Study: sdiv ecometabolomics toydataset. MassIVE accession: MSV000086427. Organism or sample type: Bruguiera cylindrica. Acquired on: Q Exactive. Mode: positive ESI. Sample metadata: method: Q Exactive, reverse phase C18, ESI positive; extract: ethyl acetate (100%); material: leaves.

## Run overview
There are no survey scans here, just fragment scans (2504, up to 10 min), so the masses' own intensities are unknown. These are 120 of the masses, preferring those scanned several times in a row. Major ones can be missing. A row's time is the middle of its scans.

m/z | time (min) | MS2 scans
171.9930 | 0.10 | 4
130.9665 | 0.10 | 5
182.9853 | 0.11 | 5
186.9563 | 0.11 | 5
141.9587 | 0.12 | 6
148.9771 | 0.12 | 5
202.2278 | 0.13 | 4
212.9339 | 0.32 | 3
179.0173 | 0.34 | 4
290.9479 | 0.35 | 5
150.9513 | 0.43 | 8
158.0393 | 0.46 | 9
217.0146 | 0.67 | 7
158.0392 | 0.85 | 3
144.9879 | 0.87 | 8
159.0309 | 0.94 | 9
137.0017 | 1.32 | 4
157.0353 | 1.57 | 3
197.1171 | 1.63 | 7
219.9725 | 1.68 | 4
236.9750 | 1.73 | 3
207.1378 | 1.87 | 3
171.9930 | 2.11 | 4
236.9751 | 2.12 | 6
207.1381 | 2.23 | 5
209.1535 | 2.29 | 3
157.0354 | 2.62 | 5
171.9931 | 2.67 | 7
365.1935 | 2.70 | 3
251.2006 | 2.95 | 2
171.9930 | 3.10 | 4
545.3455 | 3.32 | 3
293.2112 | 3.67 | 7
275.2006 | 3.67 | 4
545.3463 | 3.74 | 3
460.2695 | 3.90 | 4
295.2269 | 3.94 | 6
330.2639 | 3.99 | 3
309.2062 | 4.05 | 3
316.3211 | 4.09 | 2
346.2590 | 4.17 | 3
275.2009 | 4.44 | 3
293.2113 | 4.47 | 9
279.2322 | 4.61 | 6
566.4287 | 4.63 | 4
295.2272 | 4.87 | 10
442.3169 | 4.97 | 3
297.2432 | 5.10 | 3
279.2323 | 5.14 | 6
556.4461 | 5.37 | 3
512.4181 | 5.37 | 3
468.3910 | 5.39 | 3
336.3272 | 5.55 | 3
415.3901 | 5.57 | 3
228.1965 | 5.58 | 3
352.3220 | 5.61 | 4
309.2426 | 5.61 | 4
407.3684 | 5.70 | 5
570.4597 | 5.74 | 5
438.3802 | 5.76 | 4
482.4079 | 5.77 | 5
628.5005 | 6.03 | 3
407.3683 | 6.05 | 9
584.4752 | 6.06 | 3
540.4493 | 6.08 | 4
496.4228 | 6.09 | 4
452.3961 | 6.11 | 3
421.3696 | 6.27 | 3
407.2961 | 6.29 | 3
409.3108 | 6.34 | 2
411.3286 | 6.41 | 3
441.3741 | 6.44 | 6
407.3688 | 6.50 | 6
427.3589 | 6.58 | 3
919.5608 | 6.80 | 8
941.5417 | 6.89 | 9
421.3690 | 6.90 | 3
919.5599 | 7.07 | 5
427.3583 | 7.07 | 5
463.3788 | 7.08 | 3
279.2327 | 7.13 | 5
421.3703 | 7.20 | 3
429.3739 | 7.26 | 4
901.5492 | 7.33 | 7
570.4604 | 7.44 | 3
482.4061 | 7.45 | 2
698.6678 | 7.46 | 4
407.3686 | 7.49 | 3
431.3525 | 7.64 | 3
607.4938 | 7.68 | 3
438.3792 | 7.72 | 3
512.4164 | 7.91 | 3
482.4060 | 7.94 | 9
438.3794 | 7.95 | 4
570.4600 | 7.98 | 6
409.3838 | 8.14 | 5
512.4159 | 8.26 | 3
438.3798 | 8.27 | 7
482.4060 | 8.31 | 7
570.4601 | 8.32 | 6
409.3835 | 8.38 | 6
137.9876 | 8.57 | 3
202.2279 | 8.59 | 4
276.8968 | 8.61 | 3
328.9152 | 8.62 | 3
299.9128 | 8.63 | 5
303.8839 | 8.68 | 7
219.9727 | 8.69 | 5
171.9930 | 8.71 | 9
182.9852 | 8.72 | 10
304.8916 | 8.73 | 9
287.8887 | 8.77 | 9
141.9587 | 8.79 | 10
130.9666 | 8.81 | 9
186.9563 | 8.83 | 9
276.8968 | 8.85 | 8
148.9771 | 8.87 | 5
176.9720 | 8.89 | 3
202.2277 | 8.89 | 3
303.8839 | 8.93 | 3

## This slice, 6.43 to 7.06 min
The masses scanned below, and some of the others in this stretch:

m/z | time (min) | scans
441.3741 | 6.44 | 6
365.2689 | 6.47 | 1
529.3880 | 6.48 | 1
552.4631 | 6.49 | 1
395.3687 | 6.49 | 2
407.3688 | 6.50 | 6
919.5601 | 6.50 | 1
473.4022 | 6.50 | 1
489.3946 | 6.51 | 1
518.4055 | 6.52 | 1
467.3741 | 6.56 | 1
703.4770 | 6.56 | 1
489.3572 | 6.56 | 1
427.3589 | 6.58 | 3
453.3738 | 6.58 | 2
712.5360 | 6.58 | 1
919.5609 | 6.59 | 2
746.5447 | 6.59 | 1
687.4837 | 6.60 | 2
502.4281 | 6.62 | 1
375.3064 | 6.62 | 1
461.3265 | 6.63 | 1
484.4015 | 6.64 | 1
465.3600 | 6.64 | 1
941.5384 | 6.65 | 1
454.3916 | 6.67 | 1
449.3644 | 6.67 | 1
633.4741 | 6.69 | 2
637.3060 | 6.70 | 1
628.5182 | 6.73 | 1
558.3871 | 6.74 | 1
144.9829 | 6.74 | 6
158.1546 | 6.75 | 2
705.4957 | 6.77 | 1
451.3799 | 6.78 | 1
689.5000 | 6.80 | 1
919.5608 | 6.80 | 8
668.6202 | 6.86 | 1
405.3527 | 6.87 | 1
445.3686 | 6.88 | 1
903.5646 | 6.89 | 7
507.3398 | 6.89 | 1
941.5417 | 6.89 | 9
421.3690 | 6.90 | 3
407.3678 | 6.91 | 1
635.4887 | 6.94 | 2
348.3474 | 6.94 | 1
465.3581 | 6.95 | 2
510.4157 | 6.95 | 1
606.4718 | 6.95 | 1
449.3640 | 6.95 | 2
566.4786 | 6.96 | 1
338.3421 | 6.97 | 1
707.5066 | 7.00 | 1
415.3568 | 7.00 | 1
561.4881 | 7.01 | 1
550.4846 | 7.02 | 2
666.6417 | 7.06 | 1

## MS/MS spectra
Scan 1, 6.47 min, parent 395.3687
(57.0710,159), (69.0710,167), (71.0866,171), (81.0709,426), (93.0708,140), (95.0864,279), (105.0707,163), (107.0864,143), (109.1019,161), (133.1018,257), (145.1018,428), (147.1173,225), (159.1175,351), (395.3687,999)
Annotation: Likely formula C29H50O2 ([M+H-2H2O]+, ion C29H47+). Confidence 0.86. Class: Steroids and steroid derivatives.
Assigned peaks: 395.3687 precursor; 159.1175 C12H15+; 147.1173 C11H15+; 145.1018 C11H13+; 133.1018 C10H13+; 109.1019 C8H13+; 107.0864 C8H11+; 105.0707 C8H9+; 95.0864 C7H11+; 93.0708 C7H9+; 81.0709 C6H9+; 71.0866 C5H11+; 69.0710 C5H9+; 57.0710 C4H9+

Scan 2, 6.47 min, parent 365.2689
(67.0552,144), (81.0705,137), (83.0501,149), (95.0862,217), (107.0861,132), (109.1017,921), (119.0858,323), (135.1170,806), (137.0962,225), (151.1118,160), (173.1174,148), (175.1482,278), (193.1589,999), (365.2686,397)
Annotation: The ion is C22H37O4+. Confidence 0.95.
Assigned peaks: 365.2686 precursor; 193.1589 C13H21O+; 175.1482 C13H19+; 173.1174 C9H17O3+; 151.1118 C10H15O+; 137.0962 C9H13O+; 135.1170 C10H15+; 119.0858 C9H11+; 109.1017 C8H13+; 107.0861 C8H11+; 95.0862 C7H11+; 83.0501 C5H7O+; 81.0705 C6H9+; 67.0552 C5H7+

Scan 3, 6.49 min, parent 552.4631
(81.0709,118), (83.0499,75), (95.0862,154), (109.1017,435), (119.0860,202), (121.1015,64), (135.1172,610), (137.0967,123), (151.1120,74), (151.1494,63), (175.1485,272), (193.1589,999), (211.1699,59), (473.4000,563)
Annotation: Likely formula C33H58O5 ([M+NH4]+, ion C33H62NO5+). Confidence 0.72.
Assigned peaks: 473.4000 C31H53O3+; 211.1699 C13H23O2+; 193.1589 C13H21O+; 175.1485 C13H19+; 151.1494 C11H19+; 151.1120 C10H15O+; 137.0967 C9H13O+; 135.1172 C10H15+; 119.0860 C9H11+; 109.1017 C8H13+; 95.0862 C7H11+; 83.0499 C5H7O+; 81.0709 C6H9+

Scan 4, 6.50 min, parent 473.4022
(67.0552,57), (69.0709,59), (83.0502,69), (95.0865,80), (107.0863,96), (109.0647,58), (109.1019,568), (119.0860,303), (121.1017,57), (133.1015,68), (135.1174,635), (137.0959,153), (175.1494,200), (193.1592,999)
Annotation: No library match. Ranked ion formulas (unconfirmed): C28H57O3S+ 0.27. Low-mass fragments fit 135.1174 C10H15+, 133.1015 C10H13+, 119.0860 C9H11+, 109.1019 C8H13+, 107.0863 C8H11+, 95.0865 C7H11+, 83.0502 C5H7O+, 69.0709 C5H9+, 67.0552 C5H7+.

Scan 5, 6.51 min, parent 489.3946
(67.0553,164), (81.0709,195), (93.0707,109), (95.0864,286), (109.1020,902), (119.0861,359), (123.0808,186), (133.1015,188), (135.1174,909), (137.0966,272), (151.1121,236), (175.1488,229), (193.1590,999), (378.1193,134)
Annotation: The ion is C31H53O4+. Another ion of the same compound would help confirm this. Confidence 0.92.
Assigned peaks: 193.1590 C13H21O+; 175.1488 C13H19+; 151.1121 C10H15O+; 137.0966 C9H13O+; 135.1174 C10H15+; 133.1015 C10H13+; 123.0808 C8H11O+; 119.0861 C9H11+; 109.1020 C8H13+; 95.0864 C7H11+; 93.0707 C7H9+; 81.0709 C6H9+; 67.0553 C5H7+

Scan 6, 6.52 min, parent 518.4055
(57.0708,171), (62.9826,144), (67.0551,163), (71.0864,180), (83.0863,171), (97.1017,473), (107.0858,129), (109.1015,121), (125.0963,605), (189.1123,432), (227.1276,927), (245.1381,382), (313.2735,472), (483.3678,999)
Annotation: Tentative composition C28H56NO7+.
Assigned peaks: 483.3678 C28H51O6+ (loss of H2O + NH3); 313.2735 C19H37O3+; 245.1381 C12H21O5+; 227.1276 C12H19O4+; 189.1123 C9H17O4+; 125.0963 C8H13O+; 109.1015 C8H13+; 107.0858 C8H11+; 97.1017 C7H13+; 83.0863 C6H11+; 71.0864 C5H11+; 67.0551 C5H7+; 57.0708 C4H9+

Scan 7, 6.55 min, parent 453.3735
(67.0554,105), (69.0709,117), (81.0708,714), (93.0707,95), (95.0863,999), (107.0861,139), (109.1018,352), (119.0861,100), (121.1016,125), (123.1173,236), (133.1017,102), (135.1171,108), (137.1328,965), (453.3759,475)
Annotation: The ion is C31H49O2+. Confidence 1.00.
Assigned peaks: 453.3759 precursor; 137.1328 C10H17+; 135.1171 C10H15+; 133.1017 C10H13+; 123.1173 C9H15+; 119.0861 C9H11+; 109.1018 C8H13+; 107.0861 C8H11+; 95.0863 C7H11+; 93.0707 C7H9+; 81.0708 C6H9+; 69.0709 C5H9+; 67.0554 C5H7+

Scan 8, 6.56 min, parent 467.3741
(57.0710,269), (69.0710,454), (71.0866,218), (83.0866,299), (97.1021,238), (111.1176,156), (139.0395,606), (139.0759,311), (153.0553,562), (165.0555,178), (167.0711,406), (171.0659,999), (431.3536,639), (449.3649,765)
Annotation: Likely formula C28H50O5 ([M+H]+, ion C28H51O5+). Confidence 0.82.
Assigned peaks: 449.3649 C28H49O4+ (loss of H2O); 431.3536 C28H47O3+ (loss of 2 H2O); 171.0659 C8H11O4+; 167.0711 C9H11O3+; 165.0555 C9H9O3+; 153.0553 C8H9O3+; 139.0759 C8H11O2+; 139.0395 C7H7O3+; 111.1176 C8H15+; 97.1021 C7H13+; 83.0866 C6H11+; 71.0866 C5H11+; 69.0710 C5H9+; 57.0710 C4H9+

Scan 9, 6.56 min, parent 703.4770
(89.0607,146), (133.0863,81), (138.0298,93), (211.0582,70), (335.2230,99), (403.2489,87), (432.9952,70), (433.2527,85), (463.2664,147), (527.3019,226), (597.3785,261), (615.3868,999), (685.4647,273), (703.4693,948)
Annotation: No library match. Ranked ion formulas (unconfirmed): C37H63N6O7+ 0.10. Low-mass fragments fit 138.0298 C5H4N3O2+, 89.0607 C4H9O2+.

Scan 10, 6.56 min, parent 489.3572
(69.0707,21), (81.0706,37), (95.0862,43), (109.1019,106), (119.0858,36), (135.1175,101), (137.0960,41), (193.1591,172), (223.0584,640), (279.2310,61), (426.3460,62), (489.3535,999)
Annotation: Elutes with scan 8, and together they fit one molecule, C28H50O5, as [M+H]+ there and [M+Na]+ here. From this scan alone: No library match. No confident formula. Low-mass fragments fit 135.1175 C10H15+, 119.0858 C9H11+, 109.1019 C8H13+, 95.0862 C7H11+, 81.0706 C6H9+.

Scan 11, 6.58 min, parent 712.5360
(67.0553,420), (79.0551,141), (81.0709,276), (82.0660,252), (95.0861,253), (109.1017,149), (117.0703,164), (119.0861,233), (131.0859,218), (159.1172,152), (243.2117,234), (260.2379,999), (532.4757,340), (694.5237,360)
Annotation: A weak lead: HexCer 34:3;O3, C40H73NO9, [M+H]+. Confidence 0.66.
Assigned peaks: 532.4757 C34H62NO3+; 260.2379 C18H30N+; 243.2117 C18H27+; 159.1172 C12H15+; 131.0859 C10H11+; 119.0861 C9H11+; 117.0703 C9H9+; 109.1017 C8H13+; 95.0861 C7H11+; 82.0660 C5H8N+; 81.0709 C6H9+; 79.0551 C6H7+; 67.0553 C5H7+

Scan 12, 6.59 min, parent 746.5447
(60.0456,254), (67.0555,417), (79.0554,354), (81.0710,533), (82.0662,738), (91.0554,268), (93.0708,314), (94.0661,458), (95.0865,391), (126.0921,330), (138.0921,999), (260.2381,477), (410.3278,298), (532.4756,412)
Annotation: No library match. Ranked ion formulas (unconfirmed): C40H76NO11+ 0.52. Top candidate: [M+H]+ of C40H75NO11. If C40H76NO11+: fragment formulas: 532.4756 C34H62NO3+, 410.3278 C24H44NO4+, 260.2381 C18H30N+, 138.0921 C8H12NO+, 126.0921 C7H12NO+, 95.0865 C7H11+, 94.0661 C6H8N+, 93.0708 C7H9+, 91.0554 C7H7+, 82.0662 C5H8N+, 81.0710 C6H9+, 79.0554 C6H7+.

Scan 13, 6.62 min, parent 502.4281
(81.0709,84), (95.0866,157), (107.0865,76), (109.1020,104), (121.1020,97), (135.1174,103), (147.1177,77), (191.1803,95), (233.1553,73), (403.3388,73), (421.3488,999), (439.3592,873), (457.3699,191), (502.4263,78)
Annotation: The ion is C32H56NO3+. Confidence 1.00.
Assigned peaks: 502.4263 precursor; 457.3699 C30H49O3+ (loss of C2H7N); 439.3592 C30H47O2+; 421.3488 C30H45O+; 403.3388 C30H43+; 233.1553 C15H21O2+; 191.1803 C14H23+; 147.1177 C11H15+; 135.1174 C10H15+; 109.1020 C8H13+; 107.0865 C8H11+; 95.0866 C7H11+; 81.0709 C6H9+

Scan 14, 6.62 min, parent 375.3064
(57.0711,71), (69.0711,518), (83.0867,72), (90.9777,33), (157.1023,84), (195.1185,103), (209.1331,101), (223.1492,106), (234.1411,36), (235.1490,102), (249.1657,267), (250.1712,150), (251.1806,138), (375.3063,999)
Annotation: The ion is C28H39+. Confidence 1.00.
Assigned peaks: 375.3063 precursor; 251.1806 C19H23+; 250.1712 C19H22+•; 249.1657 C19H21+; 235.1490 C18H19+; 223.1492 C17H19+; 209.1331 C16H17+; 195.1185 C15H15+; 157.1023 C12H13+; 83.0867 C6H11+; 69.0711 C5H9+; 57.0711 C4H9+

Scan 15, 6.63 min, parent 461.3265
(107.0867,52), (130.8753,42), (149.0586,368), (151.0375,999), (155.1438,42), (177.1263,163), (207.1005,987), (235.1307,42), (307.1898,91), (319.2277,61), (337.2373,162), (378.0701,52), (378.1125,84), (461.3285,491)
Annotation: Tentative composition C28H45O5+. Another ion of the same compound would help confirm this.

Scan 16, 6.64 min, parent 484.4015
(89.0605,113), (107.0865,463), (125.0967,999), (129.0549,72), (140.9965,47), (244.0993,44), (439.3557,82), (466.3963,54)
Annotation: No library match. Ranked ion formulas (unconfirmed): C28H54NO5+ 0.52. If C28H54NO5+: fragments: 129.0549 C6H9O3+, 125.0967 C8H13O+, 107.0865 C8H11+.

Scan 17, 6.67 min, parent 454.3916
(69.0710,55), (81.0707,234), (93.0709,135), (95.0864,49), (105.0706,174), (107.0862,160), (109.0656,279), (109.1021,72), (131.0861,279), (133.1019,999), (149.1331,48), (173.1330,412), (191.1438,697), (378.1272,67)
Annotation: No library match. Ranked ion formulas (unconfirmed): C27H52NO4+ 0.49. Low-mass fragments fit 173.1330 C13H17+, 133.1019 C10H13+, 131.0861 C10H11+, 109.1021 C8H13+, 109.0656 C7H9O+, 107.0862 C8H11+, 105.0706 C8H9+, 93.0709 C7H9+, 81.0707 C6H9+, 69.0710 C5H9+.

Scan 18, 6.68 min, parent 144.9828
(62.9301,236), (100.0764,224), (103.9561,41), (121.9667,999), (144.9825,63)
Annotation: Reads as inorganic or metal-containing ion. This scan alone may not settle the call. Confidence 0.71.

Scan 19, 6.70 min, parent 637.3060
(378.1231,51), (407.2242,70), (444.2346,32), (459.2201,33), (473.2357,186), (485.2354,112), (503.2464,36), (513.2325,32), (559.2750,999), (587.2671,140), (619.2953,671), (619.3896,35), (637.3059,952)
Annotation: Likely formula C37H40N4O6 ([M+H]+, ion C37H41N4O6+). Confidence 0.96. Class: Tetrapyrroles and derivatives.
Assigned peaks: 637.3059 precursor; 619.2953 C37H39N4O5+ (loss of H2O); 587.2671 C36H35N4O4+; 559.2750 C35H35N4O3+ (loss of C2H6O3)

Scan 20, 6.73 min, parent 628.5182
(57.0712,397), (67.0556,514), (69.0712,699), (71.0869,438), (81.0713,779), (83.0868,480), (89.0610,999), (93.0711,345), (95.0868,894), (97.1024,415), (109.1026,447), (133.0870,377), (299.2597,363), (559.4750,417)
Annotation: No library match. No confident formula. Low-mass fragments fit 133.0870 C6H13O3+, 97.1024 C7H13+, 95.0868 C7H11+, 93.0711 C7H9+, 89.0610 C4H9O2+. Often a marker: 133.0870 (polyethylene glycol unit), 89.0610 (polyethylene glycol unit); isomers are possible.

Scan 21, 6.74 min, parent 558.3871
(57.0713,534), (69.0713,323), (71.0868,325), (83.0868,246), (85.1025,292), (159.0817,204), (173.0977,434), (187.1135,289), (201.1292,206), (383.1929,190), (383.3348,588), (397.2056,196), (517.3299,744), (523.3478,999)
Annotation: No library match. No confident formula.

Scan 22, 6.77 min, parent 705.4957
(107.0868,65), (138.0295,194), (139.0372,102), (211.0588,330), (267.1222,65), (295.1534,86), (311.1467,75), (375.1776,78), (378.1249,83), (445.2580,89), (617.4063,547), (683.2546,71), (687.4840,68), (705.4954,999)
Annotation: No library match. No confident formula. Low-mass fragments fit 138.0295 C5H4N3O2+, 107.0868 C8H11+.

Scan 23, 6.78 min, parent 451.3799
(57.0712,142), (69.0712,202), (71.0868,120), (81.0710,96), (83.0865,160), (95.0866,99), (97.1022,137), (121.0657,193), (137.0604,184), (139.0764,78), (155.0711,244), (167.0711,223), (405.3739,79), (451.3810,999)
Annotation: The ion is C28H51O4+. Confidence 0.99.
Assigned peaks: 451.3810 precursor; 405.3739 C27H49O2+ (loss of CH2O2); 167.0711 C9H11O3+; 155.0711 C8H11O3+; 139.0764 C8H11O2+; 137.0604 C8H9O2+; 121.0657 C8H9O+; 97.1022 C7H13+; 95.0866 C7H11+; 83.0865 C6H11+; 81.0710 C6H9+; 71.0868 C5H11+

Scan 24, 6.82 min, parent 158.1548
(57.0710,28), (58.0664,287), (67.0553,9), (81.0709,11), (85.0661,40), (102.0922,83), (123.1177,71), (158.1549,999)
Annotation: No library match. No confident formula. Precursor loses H2O + NH3 to 123.1177, C4H8 to 102.0922. Low-mass fragments fit 102.0922 C5H12NO+, 57.0710 C4H9+.

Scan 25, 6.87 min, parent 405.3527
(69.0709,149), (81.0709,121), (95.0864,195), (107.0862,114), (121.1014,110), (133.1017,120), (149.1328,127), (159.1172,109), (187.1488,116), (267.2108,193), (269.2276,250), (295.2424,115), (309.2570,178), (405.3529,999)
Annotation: Tentative composition C30H45+. Confidence 0.89.
Assigned peaks: 405.3529 precursor; 295.2424 C22H31+; 269.2276 C20H29+; 267.2108 C20H27+; 187.1488 C14H19+; 159.1172 C12H15+; 149.1328 C11H17+; 133.1017 C10H13+; 107.0862 C8H11+; 95.0864 C7H11+; 81.0709 C6H9+; 69.0709 C5H9+

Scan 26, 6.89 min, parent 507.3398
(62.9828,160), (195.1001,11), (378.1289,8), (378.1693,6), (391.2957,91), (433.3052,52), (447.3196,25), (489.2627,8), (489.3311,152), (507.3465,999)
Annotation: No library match. No confident formula. Precursor loses H2O to 489.3311, C2H4O2 to 447.3196.

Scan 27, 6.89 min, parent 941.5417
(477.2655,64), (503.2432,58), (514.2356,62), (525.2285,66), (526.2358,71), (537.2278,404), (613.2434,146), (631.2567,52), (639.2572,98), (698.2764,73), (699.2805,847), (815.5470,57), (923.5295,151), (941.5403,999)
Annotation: Likely formula C55H74N4O8 ([M+Na]+, ion C55H74N4NaO8+). Another ion of the same compound would help confirm this. Confidence 0.72.
Assigned peaks: 941.5403 precursor; 923.5295 C55H72N4NaO7+ (loss of H2O); 699.2805 C39H40N4NaO7+; 698.2764 C41H41NNaO8+; 613.2434 C35H34N4NaO5+

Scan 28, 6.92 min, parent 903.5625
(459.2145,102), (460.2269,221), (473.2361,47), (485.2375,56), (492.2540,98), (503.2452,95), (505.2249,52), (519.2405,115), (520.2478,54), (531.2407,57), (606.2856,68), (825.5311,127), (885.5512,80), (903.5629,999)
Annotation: Tentative composition C55H75N4O7+. Confidence 0.72.
Assigned peaks: 903.5629 precursor; 885.5512 C55H73N4O6+ (loss of H2O); 606.2856 C38H40NO6+; 485.2375 C32H29N4O+

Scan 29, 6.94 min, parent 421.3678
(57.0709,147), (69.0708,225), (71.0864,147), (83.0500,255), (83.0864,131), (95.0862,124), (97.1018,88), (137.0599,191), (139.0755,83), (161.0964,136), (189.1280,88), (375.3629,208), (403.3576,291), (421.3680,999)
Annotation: The ion is C27H49O3+. Confidence 0.99.
Assigned peaks: 421.3680 precursor; 403.3576 C27H47O2+ (loss of H2O); 375.3629 C26H47O+ (loss of CH2O2); 189.1280 C13H17O+; 161.0964 C11H13O+; 139.0755 C8H11O2+; 137.0599 C8H9O2+; 97.1018 C7H13+; 95.0862 C7H11+; 83.0864 C6H11+; 83.0500 C5H7O+; 71.0864 C5H11+; 69.0708 C5H9+; 57.0709 C4H9+

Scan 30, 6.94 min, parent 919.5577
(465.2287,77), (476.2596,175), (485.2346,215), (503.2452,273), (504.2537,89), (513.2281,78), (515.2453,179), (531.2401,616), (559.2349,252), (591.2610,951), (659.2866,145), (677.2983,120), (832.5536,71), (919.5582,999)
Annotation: Likely formula C55H74N4O8 ([M+H]+, ion C55H75N4O8+). Confidence 0.78.
Assigned peaks: 919.5582 precursor; 677.2983 C39H41N4O7+; 659.2866 C41H41NO7+•; 591.2610 C35H35N4O5+; 476.2596 C33H34NO2+

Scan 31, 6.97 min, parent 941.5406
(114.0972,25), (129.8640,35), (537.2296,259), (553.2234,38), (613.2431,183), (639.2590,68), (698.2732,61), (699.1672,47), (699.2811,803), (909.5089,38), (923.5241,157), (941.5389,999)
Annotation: Likely formula C55H74N4O8 ([M+Na]+, ion C55H74N4NaO8+). Another ion of the same compound would help confirm this. Confidence 0.72.
Assigned peaks: 941.5389 precursor; 699.2811 C39H40N4NaO7+; 698.2732 C41H41NNaO8+; 639.2590 C37H36N4NaO5+; 613.2431 C35H34N4NaO5+

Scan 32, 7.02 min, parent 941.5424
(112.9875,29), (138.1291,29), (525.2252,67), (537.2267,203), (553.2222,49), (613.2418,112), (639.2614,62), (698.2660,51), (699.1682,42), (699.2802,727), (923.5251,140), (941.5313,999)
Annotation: Likely formula C55H74N4O8 ([M+Na]+, ion C55H74N4NaO8+). Another ion of the same compound would help confirm this. Confidence 0.72.
Assigned peaks: 699.2802 C39H40N4NaO7+; 639.2614 C37H36N4NaO5+; 138.1291 C9H16N+

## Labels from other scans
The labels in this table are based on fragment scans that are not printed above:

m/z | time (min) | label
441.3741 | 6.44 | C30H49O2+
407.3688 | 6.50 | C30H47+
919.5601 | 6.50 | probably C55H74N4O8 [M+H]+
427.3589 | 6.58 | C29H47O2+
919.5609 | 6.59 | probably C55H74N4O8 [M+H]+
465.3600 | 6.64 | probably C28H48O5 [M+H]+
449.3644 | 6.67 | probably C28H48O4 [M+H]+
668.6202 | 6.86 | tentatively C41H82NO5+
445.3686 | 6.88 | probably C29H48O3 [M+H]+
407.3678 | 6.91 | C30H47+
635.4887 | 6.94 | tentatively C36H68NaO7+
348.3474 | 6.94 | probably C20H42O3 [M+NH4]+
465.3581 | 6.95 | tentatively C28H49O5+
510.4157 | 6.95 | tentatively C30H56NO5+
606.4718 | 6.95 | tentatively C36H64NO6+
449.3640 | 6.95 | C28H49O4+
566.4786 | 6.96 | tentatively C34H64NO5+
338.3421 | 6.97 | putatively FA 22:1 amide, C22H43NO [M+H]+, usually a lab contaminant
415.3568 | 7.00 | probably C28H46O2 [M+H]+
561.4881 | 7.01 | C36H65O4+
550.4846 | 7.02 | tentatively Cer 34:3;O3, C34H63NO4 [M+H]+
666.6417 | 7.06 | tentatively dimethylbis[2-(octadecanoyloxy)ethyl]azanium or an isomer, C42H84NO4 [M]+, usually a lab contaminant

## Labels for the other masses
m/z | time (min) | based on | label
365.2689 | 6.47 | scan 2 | C22H37O4+
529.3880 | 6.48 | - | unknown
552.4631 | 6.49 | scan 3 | probably C33H58O5 [M+NH4]+
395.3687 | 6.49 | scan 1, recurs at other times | probably C29H50O2 [M+H-2H2O]+ (perhaps background, or a peak's tail)
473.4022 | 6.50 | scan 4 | unknown
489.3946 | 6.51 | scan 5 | probably C31H53O4+
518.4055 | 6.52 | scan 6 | tentatively C28H56NO7+
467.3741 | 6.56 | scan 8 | probably C28H50O5 [M+H]+
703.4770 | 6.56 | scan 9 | unknown
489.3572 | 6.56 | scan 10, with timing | probably [M+Na]+ of the molecule that gives 467.3741 (C28H50O5)
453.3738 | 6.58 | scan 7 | C31H49O2+
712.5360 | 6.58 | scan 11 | tentatively HexCer 34:3;O3, C40H73NO9 [M+H]+
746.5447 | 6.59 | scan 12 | unknown
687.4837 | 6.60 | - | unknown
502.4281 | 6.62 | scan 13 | C32H56NO3+
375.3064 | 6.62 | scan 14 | C28H39+
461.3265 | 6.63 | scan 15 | tentatively C28H45O5+
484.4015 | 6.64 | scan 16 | unknown
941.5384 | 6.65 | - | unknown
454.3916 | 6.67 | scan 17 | unknown
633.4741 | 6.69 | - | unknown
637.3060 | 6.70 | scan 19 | probably C37H40N4O6 [M+H]+
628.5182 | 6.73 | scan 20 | unknown
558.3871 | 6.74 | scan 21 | unknown
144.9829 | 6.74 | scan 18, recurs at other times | probably an inorganic or metal-containing ion (perhaps background, or a peak's tail)
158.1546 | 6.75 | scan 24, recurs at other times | unknown (perhaps background, or a peak's tail)
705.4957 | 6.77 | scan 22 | unknown
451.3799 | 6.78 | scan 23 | C28H51O4+
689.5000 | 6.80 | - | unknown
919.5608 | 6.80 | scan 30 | probably C55H74N4O8 [M+H]+
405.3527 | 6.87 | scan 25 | tentatively C30H45+
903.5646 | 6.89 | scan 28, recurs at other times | tentatively C55H75N4O7+ (perhaps background, or a peak's tail)
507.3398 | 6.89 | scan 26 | unknown
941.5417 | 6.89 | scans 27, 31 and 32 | probably C55H74N4O8 [M+Na]+
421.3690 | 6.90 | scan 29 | C27H49O3+
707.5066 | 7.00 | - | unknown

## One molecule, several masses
- At 6.56 min, 2 masses probably come from one molecule, C28H50O5: 467.3741 [M+H]+ and 489.3572 [M+Na]+.